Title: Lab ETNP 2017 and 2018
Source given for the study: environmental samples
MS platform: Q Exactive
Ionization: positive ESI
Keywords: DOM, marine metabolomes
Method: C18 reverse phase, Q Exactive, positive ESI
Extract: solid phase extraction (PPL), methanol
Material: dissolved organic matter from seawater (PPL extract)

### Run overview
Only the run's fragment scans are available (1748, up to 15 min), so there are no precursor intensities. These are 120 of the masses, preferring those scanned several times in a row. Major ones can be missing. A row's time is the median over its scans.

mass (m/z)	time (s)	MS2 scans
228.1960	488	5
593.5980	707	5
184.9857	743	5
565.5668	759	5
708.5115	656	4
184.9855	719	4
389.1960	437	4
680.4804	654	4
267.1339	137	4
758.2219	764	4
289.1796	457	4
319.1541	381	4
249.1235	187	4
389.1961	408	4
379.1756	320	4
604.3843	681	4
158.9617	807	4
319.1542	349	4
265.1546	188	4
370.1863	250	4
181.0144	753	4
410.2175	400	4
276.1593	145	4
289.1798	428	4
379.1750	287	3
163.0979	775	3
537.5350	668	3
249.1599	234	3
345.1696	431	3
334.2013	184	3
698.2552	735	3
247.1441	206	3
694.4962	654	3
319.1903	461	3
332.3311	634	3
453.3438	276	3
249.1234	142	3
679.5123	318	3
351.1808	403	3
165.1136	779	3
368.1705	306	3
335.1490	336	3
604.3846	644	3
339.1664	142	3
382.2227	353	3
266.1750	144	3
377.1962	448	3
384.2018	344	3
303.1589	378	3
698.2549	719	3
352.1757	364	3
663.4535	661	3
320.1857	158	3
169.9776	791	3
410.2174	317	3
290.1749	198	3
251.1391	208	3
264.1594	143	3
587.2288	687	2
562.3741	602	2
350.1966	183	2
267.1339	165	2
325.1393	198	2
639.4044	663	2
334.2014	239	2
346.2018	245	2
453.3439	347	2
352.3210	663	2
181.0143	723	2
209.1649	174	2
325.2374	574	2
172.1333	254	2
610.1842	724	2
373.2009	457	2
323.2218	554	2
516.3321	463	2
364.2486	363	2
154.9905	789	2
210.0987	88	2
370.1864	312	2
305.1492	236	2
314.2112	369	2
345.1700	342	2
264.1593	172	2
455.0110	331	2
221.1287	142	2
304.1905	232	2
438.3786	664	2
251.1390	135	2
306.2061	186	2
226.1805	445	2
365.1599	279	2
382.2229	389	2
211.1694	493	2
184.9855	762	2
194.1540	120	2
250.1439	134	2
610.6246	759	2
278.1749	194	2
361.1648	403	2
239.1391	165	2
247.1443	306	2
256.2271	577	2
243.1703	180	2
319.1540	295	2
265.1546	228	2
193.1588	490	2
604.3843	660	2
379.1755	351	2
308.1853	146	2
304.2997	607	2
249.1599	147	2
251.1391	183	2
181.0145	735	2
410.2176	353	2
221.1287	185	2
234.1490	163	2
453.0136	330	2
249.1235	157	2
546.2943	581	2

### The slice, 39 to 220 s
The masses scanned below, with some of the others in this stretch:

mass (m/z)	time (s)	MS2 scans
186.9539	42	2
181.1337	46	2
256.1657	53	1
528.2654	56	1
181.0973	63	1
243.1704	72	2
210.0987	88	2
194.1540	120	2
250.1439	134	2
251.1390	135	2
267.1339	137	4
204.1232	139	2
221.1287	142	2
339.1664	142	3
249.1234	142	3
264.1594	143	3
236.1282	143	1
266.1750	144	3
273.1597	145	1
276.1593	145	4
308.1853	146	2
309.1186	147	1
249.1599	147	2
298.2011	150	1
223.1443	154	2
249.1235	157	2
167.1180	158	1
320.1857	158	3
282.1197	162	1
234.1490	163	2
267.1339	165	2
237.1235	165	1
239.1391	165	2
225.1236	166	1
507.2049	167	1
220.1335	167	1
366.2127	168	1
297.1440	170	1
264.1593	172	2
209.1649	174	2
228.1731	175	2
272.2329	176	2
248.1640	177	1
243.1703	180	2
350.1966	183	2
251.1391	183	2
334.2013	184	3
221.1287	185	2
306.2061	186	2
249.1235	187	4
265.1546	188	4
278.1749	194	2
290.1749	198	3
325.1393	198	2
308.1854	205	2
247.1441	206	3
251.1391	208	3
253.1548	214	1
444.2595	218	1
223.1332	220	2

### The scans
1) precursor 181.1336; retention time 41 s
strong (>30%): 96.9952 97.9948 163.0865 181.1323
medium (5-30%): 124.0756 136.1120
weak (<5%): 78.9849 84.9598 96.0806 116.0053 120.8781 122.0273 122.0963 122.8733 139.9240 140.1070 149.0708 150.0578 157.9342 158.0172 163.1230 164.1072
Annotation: Ion formula probably C10H17N2O+.

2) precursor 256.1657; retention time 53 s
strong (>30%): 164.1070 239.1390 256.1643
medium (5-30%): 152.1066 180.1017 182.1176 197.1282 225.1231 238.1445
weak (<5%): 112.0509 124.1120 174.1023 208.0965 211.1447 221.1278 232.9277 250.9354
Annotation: Ion formula C12H22N3O3+; adduct and structure open. Confidence 0.99.
Peak assignments:
- 152.1066 = C9H14NO+
- 164.1070 = C10H14NO+
- 180.1017 = C10H14NO2+
- 182.1176 = C10H16NO2+
- 197.1282 = C10H17N2O2+
- 225.1231 = C11H17N2O3+
- 239.1390 = C12H19N2O3+
- 256.1643 = precursor

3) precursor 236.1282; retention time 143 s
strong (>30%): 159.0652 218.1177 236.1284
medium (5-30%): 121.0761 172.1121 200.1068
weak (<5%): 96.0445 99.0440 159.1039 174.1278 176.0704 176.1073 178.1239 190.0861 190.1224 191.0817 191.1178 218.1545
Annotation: Ion formula C13H18NO3+; adduct and structure open.

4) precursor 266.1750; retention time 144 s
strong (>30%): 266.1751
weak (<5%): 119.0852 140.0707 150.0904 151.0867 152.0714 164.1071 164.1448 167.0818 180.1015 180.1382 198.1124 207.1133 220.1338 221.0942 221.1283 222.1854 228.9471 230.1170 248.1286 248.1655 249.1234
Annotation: Ion formula probably C15H24NO3+.

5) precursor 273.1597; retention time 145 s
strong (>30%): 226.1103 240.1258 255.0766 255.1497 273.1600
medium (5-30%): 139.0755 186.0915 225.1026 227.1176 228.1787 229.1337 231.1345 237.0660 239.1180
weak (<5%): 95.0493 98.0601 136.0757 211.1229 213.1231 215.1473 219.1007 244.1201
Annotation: Ion C16H21N2O2+, likely [M+H]+ of C16H20N2O2; structure open. Confidence 0.86.
Peak assignments:
- 95.0493 = C6H7O+
- 139.0755 = C8H11O2+
- 186.0915 = C12H12NO+
- 225.1026 = C14H13N2O+
- 226.1103 = C14H14N2O+•
- 227.1176 = C14H15N2O+
- 229.1337 = C14H17N2O+
- 239.1180 = C15H15N2O+
- 240.1258 = C15H16N2O+•
- 255.1497 = C16H19N2O+
- 273.1600 = precursor

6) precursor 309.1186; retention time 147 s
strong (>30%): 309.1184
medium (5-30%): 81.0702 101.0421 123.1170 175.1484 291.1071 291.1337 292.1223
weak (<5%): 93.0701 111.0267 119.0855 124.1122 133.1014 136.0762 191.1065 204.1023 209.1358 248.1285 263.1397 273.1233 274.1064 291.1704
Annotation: Losses from the precursor: H2O to 291.1071. Small ions: 136.0762 C8H10NO+, 124.1122 C8H14N+, 93.0701 C7H9+, 81.0702 C6H9+. Commonly read as 136.0762 (tyrosine immonium), though other structures fit.

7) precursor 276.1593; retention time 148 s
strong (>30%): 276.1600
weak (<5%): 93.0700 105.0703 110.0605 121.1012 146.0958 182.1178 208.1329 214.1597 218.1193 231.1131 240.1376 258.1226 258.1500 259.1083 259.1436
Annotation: Ion formula probably C16H22NO3+.

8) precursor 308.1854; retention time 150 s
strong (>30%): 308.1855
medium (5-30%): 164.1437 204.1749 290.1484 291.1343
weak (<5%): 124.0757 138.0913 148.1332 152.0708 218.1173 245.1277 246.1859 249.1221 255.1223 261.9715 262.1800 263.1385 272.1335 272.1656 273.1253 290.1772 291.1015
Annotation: Ion formula probably C17H26NO4+. The call may need more than this one scan.

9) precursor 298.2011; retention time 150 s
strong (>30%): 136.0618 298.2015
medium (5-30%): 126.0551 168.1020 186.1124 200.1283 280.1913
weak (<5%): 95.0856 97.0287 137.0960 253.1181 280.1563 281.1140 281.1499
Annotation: Ion formula probably C16H28NO4+. A better scan would help confirm this.

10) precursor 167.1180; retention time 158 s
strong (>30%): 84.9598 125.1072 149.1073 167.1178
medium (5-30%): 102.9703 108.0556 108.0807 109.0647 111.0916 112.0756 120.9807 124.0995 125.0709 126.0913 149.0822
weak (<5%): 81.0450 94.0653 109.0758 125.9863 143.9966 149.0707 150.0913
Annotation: Ion formula C9H15N2O+; adduct and structure open. Confidence 0.95.
Peak assignments:
- 94.0653 = C6H8N+
- 108.0807 = C7H10N+
- 109.0647 = C7H9O+
- 109.0758 = C6H9N2+
- 111.0916 = C6H11N2+
- 112.0756 = C6H10NO+
- 125.0709 = C6H9N2O+
- 125.1072 = C7H13N2+
- 126.0913 = C7H12NO+
- 149.1073 = C9H13N2+
- 150.0913 = C9H12NO+
- 167.1178 = precursor

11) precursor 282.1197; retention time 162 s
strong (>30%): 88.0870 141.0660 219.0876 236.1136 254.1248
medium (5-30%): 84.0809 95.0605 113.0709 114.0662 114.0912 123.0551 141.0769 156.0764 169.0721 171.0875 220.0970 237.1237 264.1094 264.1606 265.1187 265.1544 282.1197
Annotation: Ion C11H16N5O4+, likely [M+H]+ of C11H15N5O4; structure open. Confidence 0.82.
Peak assignments:
- 84.0809 = C5H10N+
- 88.0870 = C3H10N3+
- 95.0605 = C5H7N2+
- 113.0709 = C5H9N2O+
- 114.0662 = C4H8N3O+
- 114.0912 = C6H12NO+
- 123.0551 = C6H7N2O+
- 141.0660 = C6H9N2O2+
- 141.0769 = C5H9N4O+
- 156.0764 = C6H10N3O2+
- 169.0721 = C6H9N4O2+
- 171.0875 = C6H11N4O2+
- 219.0876 = C10H11N4O2+
- 236.1136 = C10H14N5O2+
- 254.1248 = C10H16N5O3+
- 264.1094 = C11H14N5O3+
- 282.1197 = precursor

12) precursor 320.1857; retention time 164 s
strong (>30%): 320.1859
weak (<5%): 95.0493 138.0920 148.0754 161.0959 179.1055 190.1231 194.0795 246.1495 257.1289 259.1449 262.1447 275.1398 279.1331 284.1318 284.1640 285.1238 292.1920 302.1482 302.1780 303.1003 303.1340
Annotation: Ion formula C18H26NO4+; adduct and structure open. A better scan would help confirm this.

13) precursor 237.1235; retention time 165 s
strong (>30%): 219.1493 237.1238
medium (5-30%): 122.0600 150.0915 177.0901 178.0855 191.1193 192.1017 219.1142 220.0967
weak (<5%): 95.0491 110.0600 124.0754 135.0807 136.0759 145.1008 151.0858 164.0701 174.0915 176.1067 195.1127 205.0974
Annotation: Ion formula C12H17N2O3+; adduct and structure open. Confidence 0.99.
Peak assignments:
- 95.0491 = C6H7O+
- 110.0600 = C6H8NO+
- 122.0600 = C7H8NO+
- 124.0754 = C7H10NO+
- 135.0807 = C9H11O+
- 136.0759 = C8H10NO+
- 145.1008 = C11H13+
- 150.0915 = C9H12NO+
- 151.0858 = C8H11N2O+
- 164.0701 = C9H10NO2+
- 174.0915 = C11H12NO+
- 176.1067 = C11H14NO+
- 177.0901 = C11H13O2+
- 178.0855 = C10H12NO2+
- 192.1017 = C11H14NO2+
- 195.1127 = C10H15N2O2+
- 205.0974 = C11H13N2O2+
- 220.0967 = C12H14NO3+
- 237.1238 = precursor

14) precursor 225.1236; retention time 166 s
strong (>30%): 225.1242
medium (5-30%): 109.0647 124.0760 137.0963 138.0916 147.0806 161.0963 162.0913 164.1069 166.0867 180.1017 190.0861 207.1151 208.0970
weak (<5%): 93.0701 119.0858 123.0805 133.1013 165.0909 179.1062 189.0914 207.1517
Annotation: Ion C11H17N2O3+, likely [M+H]+ of C11H16N2O3; structure open. Confidence 0.85.
Peak assignments:
- 93.0701 = C7H9+
- 109.0647 = C7H9O+
- 119.0858 = C9H11+
- 123.0805 = C8H11O+
- 124.0760 = C7H10NO+
- 133.1013 = C10H13+
- 137.0963 = C9H13O+
- 138.0916 = C8H12NO+
- 147.0806 = C10H11O+
- 162.0913 = C10H12NO+
- 164.1069 = C10H14NO+
- 165.0909 = C10H13O2+
- 166.0867 = C9H12NO2+
- 180.1017 = C10H14NO2+
- 190.0861 = C11H12NO2+
- 208.0970 = C11H14NO3+
- 225.1242 = precursor

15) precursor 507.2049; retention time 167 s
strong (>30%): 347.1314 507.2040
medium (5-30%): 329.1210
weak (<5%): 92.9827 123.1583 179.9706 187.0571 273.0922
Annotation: Ion formula probably C20H36NaO13+. Confidence 0.68.
Peak assignments:
- 187.0571 = C6H12NaO5+
- 329.1210 = C13H22NaO8+
- 347.1314 = C13H24NaO9+
- 507.2040 = precursor

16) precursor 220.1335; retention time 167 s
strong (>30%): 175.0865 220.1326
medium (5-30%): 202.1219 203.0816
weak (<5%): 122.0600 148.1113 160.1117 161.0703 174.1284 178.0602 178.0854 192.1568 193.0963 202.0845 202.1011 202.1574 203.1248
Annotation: Ion C13H18NO2+, likely [M+H]+ of C13H17NO2; structure open.

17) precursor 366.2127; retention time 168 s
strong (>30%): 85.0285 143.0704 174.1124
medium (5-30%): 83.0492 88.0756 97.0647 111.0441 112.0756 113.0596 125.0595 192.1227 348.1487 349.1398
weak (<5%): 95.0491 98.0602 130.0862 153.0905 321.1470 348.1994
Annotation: Ion formula C16H32NO8+; adduct and structure open. Confidence 0.98. Likely class: Organooxygen compounds.
Peak assignments:
- 83.0492 = C5H7O+
- 85.0285 = C4H5O2+
- 88.0756 = C4H10NO+
- 97.0647 = C6H9O+
- 111.0441 = C6H7O2+
- 112.0756 = C6H10NO+
- 113.0596 = C6H9O2+
- 125.0595 = C7H9O2+
- 143.0704 = C7H11O3+
- 174.1124 = C8H16NO3+
- 192.1227 = C8H18NO4+

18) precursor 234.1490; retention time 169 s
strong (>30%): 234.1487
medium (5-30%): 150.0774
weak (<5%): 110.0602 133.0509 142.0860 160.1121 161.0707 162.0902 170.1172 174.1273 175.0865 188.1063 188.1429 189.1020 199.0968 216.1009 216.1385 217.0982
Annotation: Ion formula probably C14H20NO2+.

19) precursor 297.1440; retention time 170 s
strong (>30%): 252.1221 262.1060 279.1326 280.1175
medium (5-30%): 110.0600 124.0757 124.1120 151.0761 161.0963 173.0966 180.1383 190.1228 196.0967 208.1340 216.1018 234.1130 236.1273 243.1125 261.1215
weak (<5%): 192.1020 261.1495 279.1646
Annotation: Losses from the precursor: NH3 to 280.1175, H2O to 279.1326, H2O + NH3 to 262.1060, CH3NO to 252.1221. Small ions: 124.1120 C8H14N+, 124.0757 C7H10NO+, 110.0600 C6H8NO+.

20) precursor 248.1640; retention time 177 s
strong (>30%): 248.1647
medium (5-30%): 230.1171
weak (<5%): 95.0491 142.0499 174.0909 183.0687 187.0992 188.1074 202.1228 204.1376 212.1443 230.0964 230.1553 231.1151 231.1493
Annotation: Ion C15H22NO2+, likely [M+H]+ of C15H21NO2; structure open.

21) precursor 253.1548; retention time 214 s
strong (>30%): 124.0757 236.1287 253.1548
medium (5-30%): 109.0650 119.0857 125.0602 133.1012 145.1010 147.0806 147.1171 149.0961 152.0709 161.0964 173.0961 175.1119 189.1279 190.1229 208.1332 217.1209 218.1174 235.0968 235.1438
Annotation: Ion formula probably C13H21N2O3+. Confidence 0.88.
Peak assignments:
- 109.0650 = C7H9O+
- 119.0857 = C9H11+
- 124.0757 = C7H10NO+
- 125.0602 = C7H9O2+
- 133.1012 = C10H13+
- 145.1010 = C11H13+
- 147.0806 = C10H11O+
- 147.1171 = C11H15+
- 149.0961 = C10H13O+
- 152.0709 = C8H10NO2+
- 161.0964 = C11H13O+
- 173.0961 = C12H13O+
- 175.1119 = C12H15O+
- 190.1229 = C12H16NO+
- 208.1332 = C12H18NO2+
- 218.1174 = C13H16NO2+
- 235.1438 = C13H19N2O2+
- 236.1287 = C13H18NO3+
- 253.1548 = precursor

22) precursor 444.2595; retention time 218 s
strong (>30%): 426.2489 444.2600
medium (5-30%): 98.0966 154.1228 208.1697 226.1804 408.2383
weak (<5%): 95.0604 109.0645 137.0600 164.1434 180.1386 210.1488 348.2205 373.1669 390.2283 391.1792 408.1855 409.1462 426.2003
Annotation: Ion formula probably C22H38NO8+. Confidence 0.67.
Peak assignments:
- 98.0966 = C6H12N+
- 154.1228 = C9H16NO+
- 164.1434 = C11H18N+
- 180.1386 = C11H18NO+
- 208.1697 = C13H22NO+
- 210.1488 = C12H20NO2+
- 226.1804 = C13H24NO2+
- 390.2283 = C22H32NO5+
- 408.2383 = C22H34NO6+
- 426.2489 = C22H36NO7+
- 444.2600 = precursor

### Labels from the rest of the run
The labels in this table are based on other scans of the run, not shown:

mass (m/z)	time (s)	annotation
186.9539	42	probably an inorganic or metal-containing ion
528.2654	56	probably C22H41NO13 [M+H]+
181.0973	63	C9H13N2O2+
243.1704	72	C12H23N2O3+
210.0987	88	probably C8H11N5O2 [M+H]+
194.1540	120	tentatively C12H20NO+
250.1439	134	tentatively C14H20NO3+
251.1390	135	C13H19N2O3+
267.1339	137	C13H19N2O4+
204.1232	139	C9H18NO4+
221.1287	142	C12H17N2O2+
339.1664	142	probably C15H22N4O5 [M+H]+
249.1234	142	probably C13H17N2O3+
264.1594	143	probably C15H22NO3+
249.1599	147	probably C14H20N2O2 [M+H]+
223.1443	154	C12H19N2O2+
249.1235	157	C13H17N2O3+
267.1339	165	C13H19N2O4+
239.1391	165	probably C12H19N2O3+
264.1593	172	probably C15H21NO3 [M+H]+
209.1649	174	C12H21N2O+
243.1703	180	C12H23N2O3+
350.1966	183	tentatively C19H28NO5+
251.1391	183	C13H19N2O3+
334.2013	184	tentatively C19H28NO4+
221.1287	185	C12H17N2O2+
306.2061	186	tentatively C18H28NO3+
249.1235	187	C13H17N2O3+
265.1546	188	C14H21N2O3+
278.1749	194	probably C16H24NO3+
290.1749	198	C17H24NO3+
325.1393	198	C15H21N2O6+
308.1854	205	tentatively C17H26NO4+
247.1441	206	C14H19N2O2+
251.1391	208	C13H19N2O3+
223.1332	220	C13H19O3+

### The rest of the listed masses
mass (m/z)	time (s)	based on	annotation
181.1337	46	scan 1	tentatively C10H17N2O+
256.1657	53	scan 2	C12H22N3O3+
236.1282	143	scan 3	probably C13H18NO3+
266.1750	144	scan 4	tentatively C15H24NO3+
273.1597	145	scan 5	probably C16H20N2O2 [M+H]+
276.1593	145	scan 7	tentatively C16H22NO3+
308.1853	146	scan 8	tentatively C17H26NO4+
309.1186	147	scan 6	not assigned
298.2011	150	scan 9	tentatively C16H28NO4+
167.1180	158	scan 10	C9H15N2O+
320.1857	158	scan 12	probably C18H26NO4+
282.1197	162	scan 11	probably C11H15N5O4 [M+H]+
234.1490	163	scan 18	tentatively C14H20NO2+
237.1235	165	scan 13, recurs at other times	C12H17N2O3+ (perhaps background, or a peak's tail)
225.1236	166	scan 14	probably C11H16N2O3 [M+H]+
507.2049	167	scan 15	tentatively C20H36NaO13+
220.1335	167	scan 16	probably C13H17NO2 [M+H]+
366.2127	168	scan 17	C16H32NO8+
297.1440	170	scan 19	not assigned
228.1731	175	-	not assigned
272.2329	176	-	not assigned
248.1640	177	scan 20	probably C15H21NO2 [M+H]+
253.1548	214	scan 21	tentatively C13H21N2O3+
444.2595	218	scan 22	tentatively C22H38NO8+